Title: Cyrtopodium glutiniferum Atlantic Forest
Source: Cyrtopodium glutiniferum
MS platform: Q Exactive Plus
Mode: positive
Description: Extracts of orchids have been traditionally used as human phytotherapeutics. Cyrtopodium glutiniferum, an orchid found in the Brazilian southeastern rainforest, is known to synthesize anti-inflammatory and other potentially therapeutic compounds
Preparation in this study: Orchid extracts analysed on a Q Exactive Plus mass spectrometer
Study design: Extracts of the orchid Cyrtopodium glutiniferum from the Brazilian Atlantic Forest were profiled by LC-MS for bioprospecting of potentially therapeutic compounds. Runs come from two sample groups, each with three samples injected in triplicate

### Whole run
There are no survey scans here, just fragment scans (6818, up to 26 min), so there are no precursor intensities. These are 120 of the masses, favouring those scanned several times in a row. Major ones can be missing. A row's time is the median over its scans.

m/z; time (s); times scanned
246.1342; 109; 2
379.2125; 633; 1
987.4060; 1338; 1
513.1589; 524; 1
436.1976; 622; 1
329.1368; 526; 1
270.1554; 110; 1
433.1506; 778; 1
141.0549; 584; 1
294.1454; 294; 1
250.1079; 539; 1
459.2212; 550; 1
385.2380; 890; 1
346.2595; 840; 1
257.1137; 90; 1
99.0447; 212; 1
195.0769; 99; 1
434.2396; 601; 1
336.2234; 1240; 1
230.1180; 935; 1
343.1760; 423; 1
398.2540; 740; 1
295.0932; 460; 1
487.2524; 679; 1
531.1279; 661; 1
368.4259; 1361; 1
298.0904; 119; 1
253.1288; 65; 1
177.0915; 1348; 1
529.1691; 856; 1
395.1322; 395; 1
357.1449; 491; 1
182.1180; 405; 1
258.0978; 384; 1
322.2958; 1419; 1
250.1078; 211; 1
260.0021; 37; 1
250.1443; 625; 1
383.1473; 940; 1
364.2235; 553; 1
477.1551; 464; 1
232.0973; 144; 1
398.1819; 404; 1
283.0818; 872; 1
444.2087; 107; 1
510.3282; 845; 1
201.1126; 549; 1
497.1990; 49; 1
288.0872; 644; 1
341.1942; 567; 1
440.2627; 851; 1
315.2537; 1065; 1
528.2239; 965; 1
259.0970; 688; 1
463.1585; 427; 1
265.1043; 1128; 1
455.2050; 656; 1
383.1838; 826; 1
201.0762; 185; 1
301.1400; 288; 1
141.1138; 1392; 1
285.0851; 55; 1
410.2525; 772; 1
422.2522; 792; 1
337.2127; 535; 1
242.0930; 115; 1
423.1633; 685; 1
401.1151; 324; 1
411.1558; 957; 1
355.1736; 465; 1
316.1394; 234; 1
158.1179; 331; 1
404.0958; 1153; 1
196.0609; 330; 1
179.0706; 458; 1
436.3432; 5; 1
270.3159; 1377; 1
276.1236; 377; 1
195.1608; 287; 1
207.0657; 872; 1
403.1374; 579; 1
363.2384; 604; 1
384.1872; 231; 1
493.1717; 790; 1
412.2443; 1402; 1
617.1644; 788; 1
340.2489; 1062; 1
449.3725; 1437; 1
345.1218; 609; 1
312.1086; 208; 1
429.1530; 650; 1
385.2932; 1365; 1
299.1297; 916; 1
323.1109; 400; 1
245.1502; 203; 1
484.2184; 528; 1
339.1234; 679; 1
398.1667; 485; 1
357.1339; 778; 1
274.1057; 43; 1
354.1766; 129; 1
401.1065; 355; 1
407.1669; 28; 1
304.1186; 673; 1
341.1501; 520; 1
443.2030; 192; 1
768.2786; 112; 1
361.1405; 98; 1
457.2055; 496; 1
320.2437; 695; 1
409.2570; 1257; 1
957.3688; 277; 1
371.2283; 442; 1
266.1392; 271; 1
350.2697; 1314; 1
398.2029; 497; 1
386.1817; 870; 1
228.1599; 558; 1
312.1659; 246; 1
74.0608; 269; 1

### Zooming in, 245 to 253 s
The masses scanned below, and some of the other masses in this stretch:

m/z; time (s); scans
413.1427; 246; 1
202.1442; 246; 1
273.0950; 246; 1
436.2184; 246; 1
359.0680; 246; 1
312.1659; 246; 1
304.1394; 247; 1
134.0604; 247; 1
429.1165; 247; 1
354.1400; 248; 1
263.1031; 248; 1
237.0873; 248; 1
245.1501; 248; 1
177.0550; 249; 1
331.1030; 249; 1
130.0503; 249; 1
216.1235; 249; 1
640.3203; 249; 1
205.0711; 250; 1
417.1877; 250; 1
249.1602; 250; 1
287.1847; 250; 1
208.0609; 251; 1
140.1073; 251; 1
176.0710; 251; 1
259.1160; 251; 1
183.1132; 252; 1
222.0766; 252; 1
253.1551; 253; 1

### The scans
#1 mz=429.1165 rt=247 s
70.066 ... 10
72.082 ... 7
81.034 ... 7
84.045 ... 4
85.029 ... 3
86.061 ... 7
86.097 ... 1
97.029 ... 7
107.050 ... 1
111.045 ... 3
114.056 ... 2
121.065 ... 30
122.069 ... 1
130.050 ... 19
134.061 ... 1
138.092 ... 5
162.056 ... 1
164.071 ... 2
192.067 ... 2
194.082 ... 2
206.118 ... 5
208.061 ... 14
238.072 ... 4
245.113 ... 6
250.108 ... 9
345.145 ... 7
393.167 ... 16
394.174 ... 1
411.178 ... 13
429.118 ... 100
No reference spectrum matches. No formula scored well. Small ions: 138.092 C8H12NO+, 130.050 C5H8NO3+, 121.065 C8H9O+, 111.045 C6H7O2+, 97.029 C5H5O2+, 86.061 C4H8NO+, 85.029 C4H5O2+, 84.045 C4H6NO+, 81.034 C5H5O+, 72.082 C4H10N+, 70.066 C4H8N+. Commonly read as 70.066 (proline immonium), though other structures fit.

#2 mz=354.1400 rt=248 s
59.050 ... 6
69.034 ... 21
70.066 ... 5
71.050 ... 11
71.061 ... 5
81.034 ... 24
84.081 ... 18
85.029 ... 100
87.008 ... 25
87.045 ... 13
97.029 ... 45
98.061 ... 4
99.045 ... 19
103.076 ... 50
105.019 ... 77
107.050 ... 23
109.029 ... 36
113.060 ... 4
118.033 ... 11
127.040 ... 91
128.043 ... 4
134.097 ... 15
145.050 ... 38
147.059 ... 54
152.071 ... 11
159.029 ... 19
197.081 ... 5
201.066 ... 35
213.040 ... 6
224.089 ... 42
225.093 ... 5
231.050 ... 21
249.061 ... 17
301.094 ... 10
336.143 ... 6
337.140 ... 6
C13H24NO10+; most likely C13H20O10 as [M+NH4]+. No structure assigned.
Assigned peaks: 59.050: C3H7O+ | 69.034: C4H5O+ | 71.050: C4H7O+ | 81.034: C5H5O+ | 85.029: C4H5O2+ | 87.008: C3H3O3+ | 87.045: C4H7O2+ | 97.029: C5H5O2+ | 99.045: C5H7O2+ | 103.076: C5H11O2+ | 105.019: C3H5O4+ | 107.050: C7H7O+ | 109.029: C6H5O2+ | 113.060: C6H9O2+ | 127.040: C6H7O3+ | 145.050: C6H9O4+ | 152.071: C8H10NO2+ | 159.029: C6H7O5+ | 197.081: C10H13O4+ | 301.094: C13H17O8+ loss of 2 H2O + NH3

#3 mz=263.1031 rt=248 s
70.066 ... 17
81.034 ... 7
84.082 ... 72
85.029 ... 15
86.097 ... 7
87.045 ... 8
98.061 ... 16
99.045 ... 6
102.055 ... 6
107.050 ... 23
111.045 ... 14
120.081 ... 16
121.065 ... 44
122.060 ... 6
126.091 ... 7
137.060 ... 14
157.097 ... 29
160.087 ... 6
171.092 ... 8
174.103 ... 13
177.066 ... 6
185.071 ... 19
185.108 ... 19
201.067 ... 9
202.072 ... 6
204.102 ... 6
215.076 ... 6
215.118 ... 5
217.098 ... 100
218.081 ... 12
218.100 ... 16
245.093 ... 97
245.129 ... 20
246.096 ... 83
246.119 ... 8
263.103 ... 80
Ion formula C13H15N2O4+; adduct and structure open.
Assigned peaks: 70.066: C4H8N+ | 81.034: C5H5O+ | 84.082: C5H10N+ | 85.029: C4H5O2+ | 87.045: C4H7O2+ | 98.061: C5H8NO+ | 99.045: C5H7O2+ | 102.055: C4H8NO2+ | 107.050: C7H7O+ | 111.045: C6H7O2+ | 120.081: C8H10N+ | 121.065: C8H9O+ | 122.060: C7H8NO+ | 126.091: C7H12NO+ | 137.060: C8H9O2+ | 171.092: C11H11N2+ loss of C2H4O4 | 177.066: C9H9N2O2+ loss of C4H6O2 | 185.071: C11H9N2O+ loss of C2H6O3 | 185.108: C12H13N2+ loss of CH2O4 | 201.067: C11H9N2O2+ loss of C2H6O2 | 204.102: C12H14NO2+ loss of CHNO2 | 217.098: C12H13N2O2+ loss of CH2O2 | 245.093: C13H13N2O3+ loss of H2O | 263.103: precursor

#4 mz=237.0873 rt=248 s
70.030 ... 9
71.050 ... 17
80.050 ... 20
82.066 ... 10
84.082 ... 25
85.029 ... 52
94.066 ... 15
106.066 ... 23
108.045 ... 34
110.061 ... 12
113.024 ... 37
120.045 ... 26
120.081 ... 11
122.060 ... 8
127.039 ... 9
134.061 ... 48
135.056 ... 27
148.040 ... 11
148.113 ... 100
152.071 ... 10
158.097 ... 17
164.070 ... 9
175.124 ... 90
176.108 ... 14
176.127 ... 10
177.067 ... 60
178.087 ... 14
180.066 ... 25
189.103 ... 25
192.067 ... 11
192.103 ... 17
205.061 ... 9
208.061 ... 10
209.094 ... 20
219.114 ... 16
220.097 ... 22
Tentative composition C11H13N2O4+. This spectrum alone may not be enough to confirm it.
Assigned peaks: 70.030: C3H4NO+ | 71.050: C4H7O+ | 80.050: C5H6N+ | 82.066: C5H8N+ | 84.082: C5H10N+ | 85.029: C4H5O2+ | 94.066: C6H8N+ | 106.066: C7H8N+ | 108.045: C6H6NO+ | 110.061: C6H8NO+ | 113.024: C5H5O3+ | 120.045: C7H6NO+ | 120.081: C8H10N+ | 122.060: C7H8NO+ | 127.039: C6H7O3+ | 134.061: C8H8NO+ | 135.056: C7H7N2O+ | 148.040: C8H6NO2+ loss of C3H7NO2 | 152.071: C8H10NO2+ loss of C3H3NO2 | 177.067: C9H9N2O2+ loss of C2H4O2 | 178.087: C10H12NO2+ loss of CHNO2 | 180.066: C9H10NO3+ loss of C2H3NO | 192.067: C10H10NO3+ loss of CH3NO | 205.061: C10H9N2O3+ loss of CH4O | 208.061: C10H10NO4+ loss of CH3N | 209.094: C10H13N2O3+ loss of CO

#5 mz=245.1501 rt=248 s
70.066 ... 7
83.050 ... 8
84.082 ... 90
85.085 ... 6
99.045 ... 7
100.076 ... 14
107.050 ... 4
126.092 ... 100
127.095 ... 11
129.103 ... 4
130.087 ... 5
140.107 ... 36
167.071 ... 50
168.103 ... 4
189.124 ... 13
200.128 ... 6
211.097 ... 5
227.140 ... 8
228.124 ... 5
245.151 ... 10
C11H21N2O4+; most likely C11H20N2O4 as [M+H]+. No structure assigned. Likely class: Carboxylic acids and derivatives.
Assigned peaks: 70.066: C4H8N+ | 83.050: C5H7O+ | 84.082: C5H10N+ | 99.045: C5H7O2+ | 100.076: C5H10NO+ | 107.050: C7H7O+ | 126.092: C7H12NO+ | 129.103: C6H13N2O+ | 130.087: C6H12NO2+ | 140.107: C8H14NO+ | 167.071: C9H11O3+ | 168.103: C9H14NO2+ loss of C2H7NO2 | 189.124: C8H17N2O3+ loss of C3H4O | 200.128: C10H18NO3+ loss of CH3NO | 227.140: C11H19N2O3+ loss of H2O | 228.124: C11H18NO4+ loss of NH3 | 245.151: precursor
Chance of each structure for C11H20N2O4 [M+H]+: CCC(=O)NC(CCCCNC(C)=O)C(=O)O (in silico), p=0.12 | something else, p=0.88

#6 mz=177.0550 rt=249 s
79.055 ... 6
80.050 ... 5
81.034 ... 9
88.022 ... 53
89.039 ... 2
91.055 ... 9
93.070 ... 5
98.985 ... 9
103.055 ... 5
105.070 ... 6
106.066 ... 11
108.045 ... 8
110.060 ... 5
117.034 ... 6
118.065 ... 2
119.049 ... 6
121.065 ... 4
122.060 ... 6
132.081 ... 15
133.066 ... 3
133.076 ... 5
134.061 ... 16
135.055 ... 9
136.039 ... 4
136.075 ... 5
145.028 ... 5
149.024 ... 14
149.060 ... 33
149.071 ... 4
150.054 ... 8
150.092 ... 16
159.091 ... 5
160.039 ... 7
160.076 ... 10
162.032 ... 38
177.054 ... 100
Tentative composition C10H9O3+.

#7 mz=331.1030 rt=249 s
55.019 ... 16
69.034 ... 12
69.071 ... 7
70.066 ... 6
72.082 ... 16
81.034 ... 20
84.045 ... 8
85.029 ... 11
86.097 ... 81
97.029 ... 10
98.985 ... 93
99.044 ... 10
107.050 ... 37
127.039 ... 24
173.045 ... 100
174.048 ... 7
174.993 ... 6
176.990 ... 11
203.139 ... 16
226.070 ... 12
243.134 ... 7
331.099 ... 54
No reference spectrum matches. No formula scored well. Small ions: 127.039 C6H7O3+, 107.050 C7H7O+, 99.044 C5H7O2+, 97.029 C5H5O2+, 86.097 C5H12N+, 85.029 C4H5O2+, 84.045 C4H6NO+, 81.034 C5H5O+, 72.082 C4H10N+, 70.066 C4H8N+, 69.071 C5H9+. Commonly read as 86.097 (leucine or isoleucine immonium), though other structures fit.

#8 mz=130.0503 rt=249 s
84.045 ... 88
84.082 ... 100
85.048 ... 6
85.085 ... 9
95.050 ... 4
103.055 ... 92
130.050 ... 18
Tentatively Pyroglutamic acid, O=C1CCC(C(=O)O)N1 (C5H7NO3, [M+H]+). Some main peaks are unassigned, so the spectrum may be mixed.

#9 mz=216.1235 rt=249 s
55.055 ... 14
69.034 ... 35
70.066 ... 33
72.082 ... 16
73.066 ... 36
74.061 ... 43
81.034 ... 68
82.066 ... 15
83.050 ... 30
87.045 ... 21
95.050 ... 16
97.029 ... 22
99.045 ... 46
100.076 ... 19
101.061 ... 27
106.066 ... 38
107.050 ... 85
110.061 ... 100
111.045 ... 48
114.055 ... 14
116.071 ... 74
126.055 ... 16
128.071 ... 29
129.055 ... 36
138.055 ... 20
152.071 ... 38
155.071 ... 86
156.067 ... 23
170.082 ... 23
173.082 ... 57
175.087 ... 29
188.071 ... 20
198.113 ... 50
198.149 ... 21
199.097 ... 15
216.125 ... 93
Ion formula C10H18NO4+; adduct and structure open.
Assigned peaks: 55.055: C4H7+ | 69.034: C4H5O+ | 70.066: C4H8N+ | 72.082: C4H10N+ | 73.066: C4H9O+ | 74.061: C3H8NO+ | 81.034: C5H5O+ | 82.066: C5H8N+ | 83.050: C5H7O+ | 87.045: C4H7O2+ | 95.050: C6H7O+ | 97.029: C5H5O2+ | 99.045: C5H7O2+ | 100.076: C5H10NO+ | 101.061: C5H9O2+ | 106.066: C7H8N+ | 107.050: C7H7O+ | 110.061: C6H8NO+ | 111.045: C6H7O2+ | 114.055: C5H8NO2+ | 116.071: C5H10NO2+ | 126.055: C6H8NO2+ loss of C4H10O2 | 128.071: C6H10NO2+ loss of C4H8O2 | 129.055: C6H9O3+ loss of C4H9NO | 138.055: C7H8NO2+ | 152.071: C8H10NO2+ | 155.071: C8H11O3+ loss of C2H7NO | 156.067: C7H10NO3+ loss of C3H8O | 170.082: C8H12NO3+ loss of C2H6O | 173.082: C8H13O4+ loss of C2H5N | 198.113: C10H16NO3+ loss of H2O | 199.097: C10H15O4+ loss of NH3 | 216.125: precursor

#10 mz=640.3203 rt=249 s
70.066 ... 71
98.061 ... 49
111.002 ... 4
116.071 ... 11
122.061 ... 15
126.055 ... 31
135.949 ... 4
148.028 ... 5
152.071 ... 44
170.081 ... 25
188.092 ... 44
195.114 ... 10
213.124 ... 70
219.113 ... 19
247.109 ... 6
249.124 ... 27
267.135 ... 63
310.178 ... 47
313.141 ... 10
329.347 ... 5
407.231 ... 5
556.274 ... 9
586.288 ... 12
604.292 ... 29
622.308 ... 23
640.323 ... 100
Ion C32H44FN7O4P+; neutral C32H43FN7O4P, RDBE 15; structure open.
Assigned peaks: 70.066: C4H8N+ | 98.061: C5H8NO+ | 313.141: C23H18F+ | 622.308: C32H42FN7O3P+ loss of H2O | 640.323: precursor

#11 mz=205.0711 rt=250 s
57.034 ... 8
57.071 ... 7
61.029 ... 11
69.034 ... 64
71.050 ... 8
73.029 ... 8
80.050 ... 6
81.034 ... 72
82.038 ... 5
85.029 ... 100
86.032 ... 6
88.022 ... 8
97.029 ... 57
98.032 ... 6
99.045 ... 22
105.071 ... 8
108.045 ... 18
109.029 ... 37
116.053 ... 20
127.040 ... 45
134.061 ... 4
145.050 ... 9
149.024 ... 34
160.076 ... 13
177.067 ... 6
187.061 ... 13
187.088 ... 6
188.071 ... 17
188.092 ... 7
Ion formula C8H13O6+; adduct and structure open.
Assigned peaks: 57.034: C3H5O+ | 57.071: C4H9+ | 61.029: C2H5O2+ | 69.034: C4H5O+ | 71.050: C4H7O+ | 73.029: C3H5O2+ | 81.034: C5H5O+ | 85.029: C4H5O2+ | 97.029: C5H5O2+ | 99.045: C5H7O2+ | 109.029: C6H5O2+ | 127.040: C6H7O3+ loss of C2H6O3 | 145.050: C6H9O4+ loss of C2H4O2 | 187.061: C8H11O5+ loss of H2O

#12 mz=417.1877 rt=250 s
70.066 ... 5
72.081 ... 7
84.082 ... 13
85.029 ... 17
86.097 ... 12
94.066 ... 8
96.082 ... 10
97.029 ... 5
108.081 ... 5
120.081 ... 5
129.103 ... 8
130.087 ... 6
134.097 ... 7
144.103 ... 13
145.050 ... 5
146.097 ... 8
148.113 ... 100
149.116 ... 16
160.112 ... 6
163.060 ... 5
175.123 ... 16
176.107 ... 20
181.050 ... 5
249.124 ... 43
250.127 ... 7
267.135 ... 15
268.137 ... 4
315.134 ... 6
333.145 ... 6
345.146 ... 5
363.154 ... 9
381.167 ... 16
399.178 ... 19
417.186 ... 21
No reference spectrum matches. No formula scored well. Losses from the precursor: H2O to 399.178, 2 H2O to 381.167. Small ions: 148.113 C10H14N+, 146.097 C10H12N+, 144.103 C7H14NO2+, 134.097 C9H12N+, 130.087 C6H12NO2+, 129.103 C6H13N2O+, 120.081 C8H10N+, 108.081 C7H10N+, 96.082 C6H10N+, 94.066 C6H8N+, 86.097 C5H12N+, 85.029 C4H5O2+, 84.082 C5H10N+, 72.081 C4H10N+, 70.066 C4H8N+.

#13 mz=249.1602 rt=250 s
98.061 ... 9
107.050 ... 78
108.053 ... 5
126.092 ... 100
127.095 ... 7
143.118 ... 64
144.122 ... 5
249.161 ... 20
C14H21N2O2+; most likely C14H20N2O2 as [M+H]+. No structure assigned.
Assigned peaks: 98.061: C5H8NO+ | 107.050: C7H7O+ | 126.092: C7H12NO+ | 143.118: C7H15N2O+ | 249.161: precursor

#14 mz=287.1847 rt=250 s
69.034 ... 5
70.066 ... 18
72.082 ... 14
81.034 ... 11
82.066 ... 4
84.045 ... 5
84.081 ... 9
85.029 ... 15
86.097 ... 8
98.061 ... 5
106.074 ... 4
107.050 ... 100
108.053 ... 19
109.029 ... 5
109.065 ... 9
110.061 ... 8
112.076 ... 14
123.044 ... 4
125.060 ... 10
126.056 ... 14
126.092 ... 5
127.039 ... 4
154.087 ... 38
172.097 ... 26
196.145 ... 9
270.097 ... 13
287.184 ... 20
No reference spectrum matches. No formula scored well. Small ions: 126.092 C7H12NO+, 125.060 C7H9O2+, 112.076 C6H10NO+, 110.061 C6H8NO+, 109.065 C7H9O+, 98.061 C5H8NO+, 86.097 C5H12N+, 85.029 C4H5O2+, 84.081 C5H10N+, 81.034 C5H5O+, 72.082 C4H10N+, 69.034 C4H5O+.

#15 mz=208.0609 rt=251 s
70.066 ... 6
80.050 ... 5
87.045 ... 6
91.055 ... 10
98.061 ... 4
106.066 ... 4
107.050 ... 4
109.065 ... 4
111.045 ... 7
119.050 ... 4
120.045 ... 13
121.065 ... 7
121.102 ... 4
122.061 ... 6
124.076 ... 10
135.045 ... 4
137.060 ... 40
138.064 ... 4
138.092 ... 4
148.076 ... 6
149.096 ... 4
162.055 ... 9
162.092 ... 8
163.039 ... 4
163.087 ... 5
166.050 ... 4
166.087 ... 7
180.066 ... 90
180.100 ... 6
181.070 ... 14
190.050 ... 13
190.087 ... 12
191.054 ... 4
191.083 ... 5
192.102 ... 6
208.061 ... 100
Ion formula C10H10NO4+; adduct and structure open.
Assigned peaks: 80.050: C5H6N+ | 87.045: C4H7O2+ | 91.055: C7H7+ | 106.066: C7H8N+ | 107.050: C7H7O+ | 109.065: C7H9O+ loss of C3HNO3 | 111.045: C6H7O2+ loss of C4H3NO2 | 119.050: C8H7O+ loss of C2H3NO3 | 120.045: C7H6NO+ loss of C3H4O3 | 121.065: C8H9O+ loss of C2HNO3 | 122.061: C7H8NO+ loss of C3H2O3 | 124.076: C7H10NO+ loss of C3O3 | 135.045: C8H7O2+ loss of C2H3NO2 | 137.060: C8H9O2+ loss of C2HNO2 | 162.055: C9H8NO2+ loss of CH2O2 | 163.039: C9H7O3+ loss of CH3NO | 166.050: C8H8NO3+ loss of C2H2O | 180.066: C9H10NO3+ loss of CO | 190.050: C10H8NO3+ loss of H2O | 208.061: precursor

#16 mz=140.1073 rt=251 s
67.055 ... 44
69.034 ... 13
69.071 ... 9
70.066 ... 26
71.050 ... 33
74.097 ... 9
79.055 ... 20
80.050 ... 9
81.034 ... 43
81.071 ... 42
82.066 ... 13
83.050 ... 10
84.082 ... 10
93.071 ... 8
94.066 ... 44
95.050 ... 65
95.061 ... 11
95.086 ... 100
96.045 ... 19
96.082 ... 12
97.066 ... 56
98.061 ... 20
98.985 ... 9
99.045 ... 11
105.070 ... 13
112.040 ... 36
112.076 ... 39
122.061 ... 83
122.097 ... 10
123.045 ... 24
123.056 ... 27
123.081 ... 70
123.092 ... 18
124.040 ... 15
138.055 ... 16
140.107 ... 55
Ion formula C8H14NO+; adduct and structure open.
Assigned peaks: 67.055: C5H7+ loss of C3H7NO | 69.034: C4H5O+ loss of C4H9N | 69.071: C5H9+ loss of C3H5NO | 70.066: C4H8N+ loss of C4H6O | 71.050: C4H7O+ loss of C4H7N | 74.097: C4H12N+ loss of C4H2O | 79.055: C6H7+ loss of C2H7NO | 80.050: C5H6N+ loss of C3H8O | 81.034: C5H5O+ loss of C3H9N | 81.071: C6H9+ loss of C2H5NO | 82.066: C5H8N+ loss of C3H6O | 83.050: C5H7O+ loss of C3H7N | 84.082: C5H10N+ loss of C3H4O | 93.071: C7H9+ loss of CH5NO | 94.066: C6H8N+ loss of C2H6O | 95.050: C6H7O+ loss of C2H7N | 95.086: C7H11+ loss of CH3NO | 96.045: C5H6NO+ loss of C3H8 | 96.082: C6H10N+ loss of C2H4O | 97.066: C6H9O+ loss of C2H5N | 98.061: C5H8NO+ loss of C3H6 | 105.070: C8H9+ loss of H2O + NH3 | 112.076: C6H10NO+ loss of C2H4 | 122.097: C8H12N+ loss of H2O | 123.081: C8H11O+ loss of NH3 | 140.107: precursor

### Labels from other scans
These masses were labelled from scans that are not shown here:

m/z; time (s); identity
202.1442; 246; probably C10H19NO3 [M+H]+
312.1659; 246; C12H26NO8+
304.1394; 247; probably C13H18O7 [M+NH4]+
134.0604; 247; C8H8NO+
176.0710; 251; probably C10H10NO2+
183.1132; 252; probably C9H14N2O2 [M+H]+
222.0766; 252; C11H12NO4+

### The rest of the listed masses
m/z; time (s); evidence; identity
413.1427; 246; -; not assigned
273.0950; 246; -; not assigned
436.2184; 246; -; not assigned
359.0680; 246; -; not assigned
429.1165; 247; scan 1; not assigned
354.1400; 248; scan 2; probably C13H20O10 [M+NH4]+
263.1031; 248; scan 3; C13H15N2O4+
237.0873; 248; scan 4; tentatively C11H13N2O4+
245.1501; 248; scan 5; probably C11H20N2O4 [M+H]+
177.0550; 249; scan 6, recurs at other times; tentatively C10H9O3+ (perhaps background, or a peak's tail)
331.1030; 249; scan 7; not assigned
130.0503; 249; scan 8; tentatively Pyroglutamic acid, C5H7NO3 [M+H]+ (the spectrum may be mixed)
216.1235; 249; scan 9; C10H18NO4+
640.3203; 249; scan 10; C32H44FN7O4P+
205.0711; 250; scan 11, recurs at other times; C8H13O6+ (perhaps background, or a peak's tail)
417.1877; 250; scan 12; not assigned
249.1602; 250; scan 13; probably C14H20N2O2 [M+H]+
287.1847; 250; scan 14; not assigned
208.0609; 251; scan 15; C10H10NO4+
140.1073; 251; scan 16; C8H14NO+
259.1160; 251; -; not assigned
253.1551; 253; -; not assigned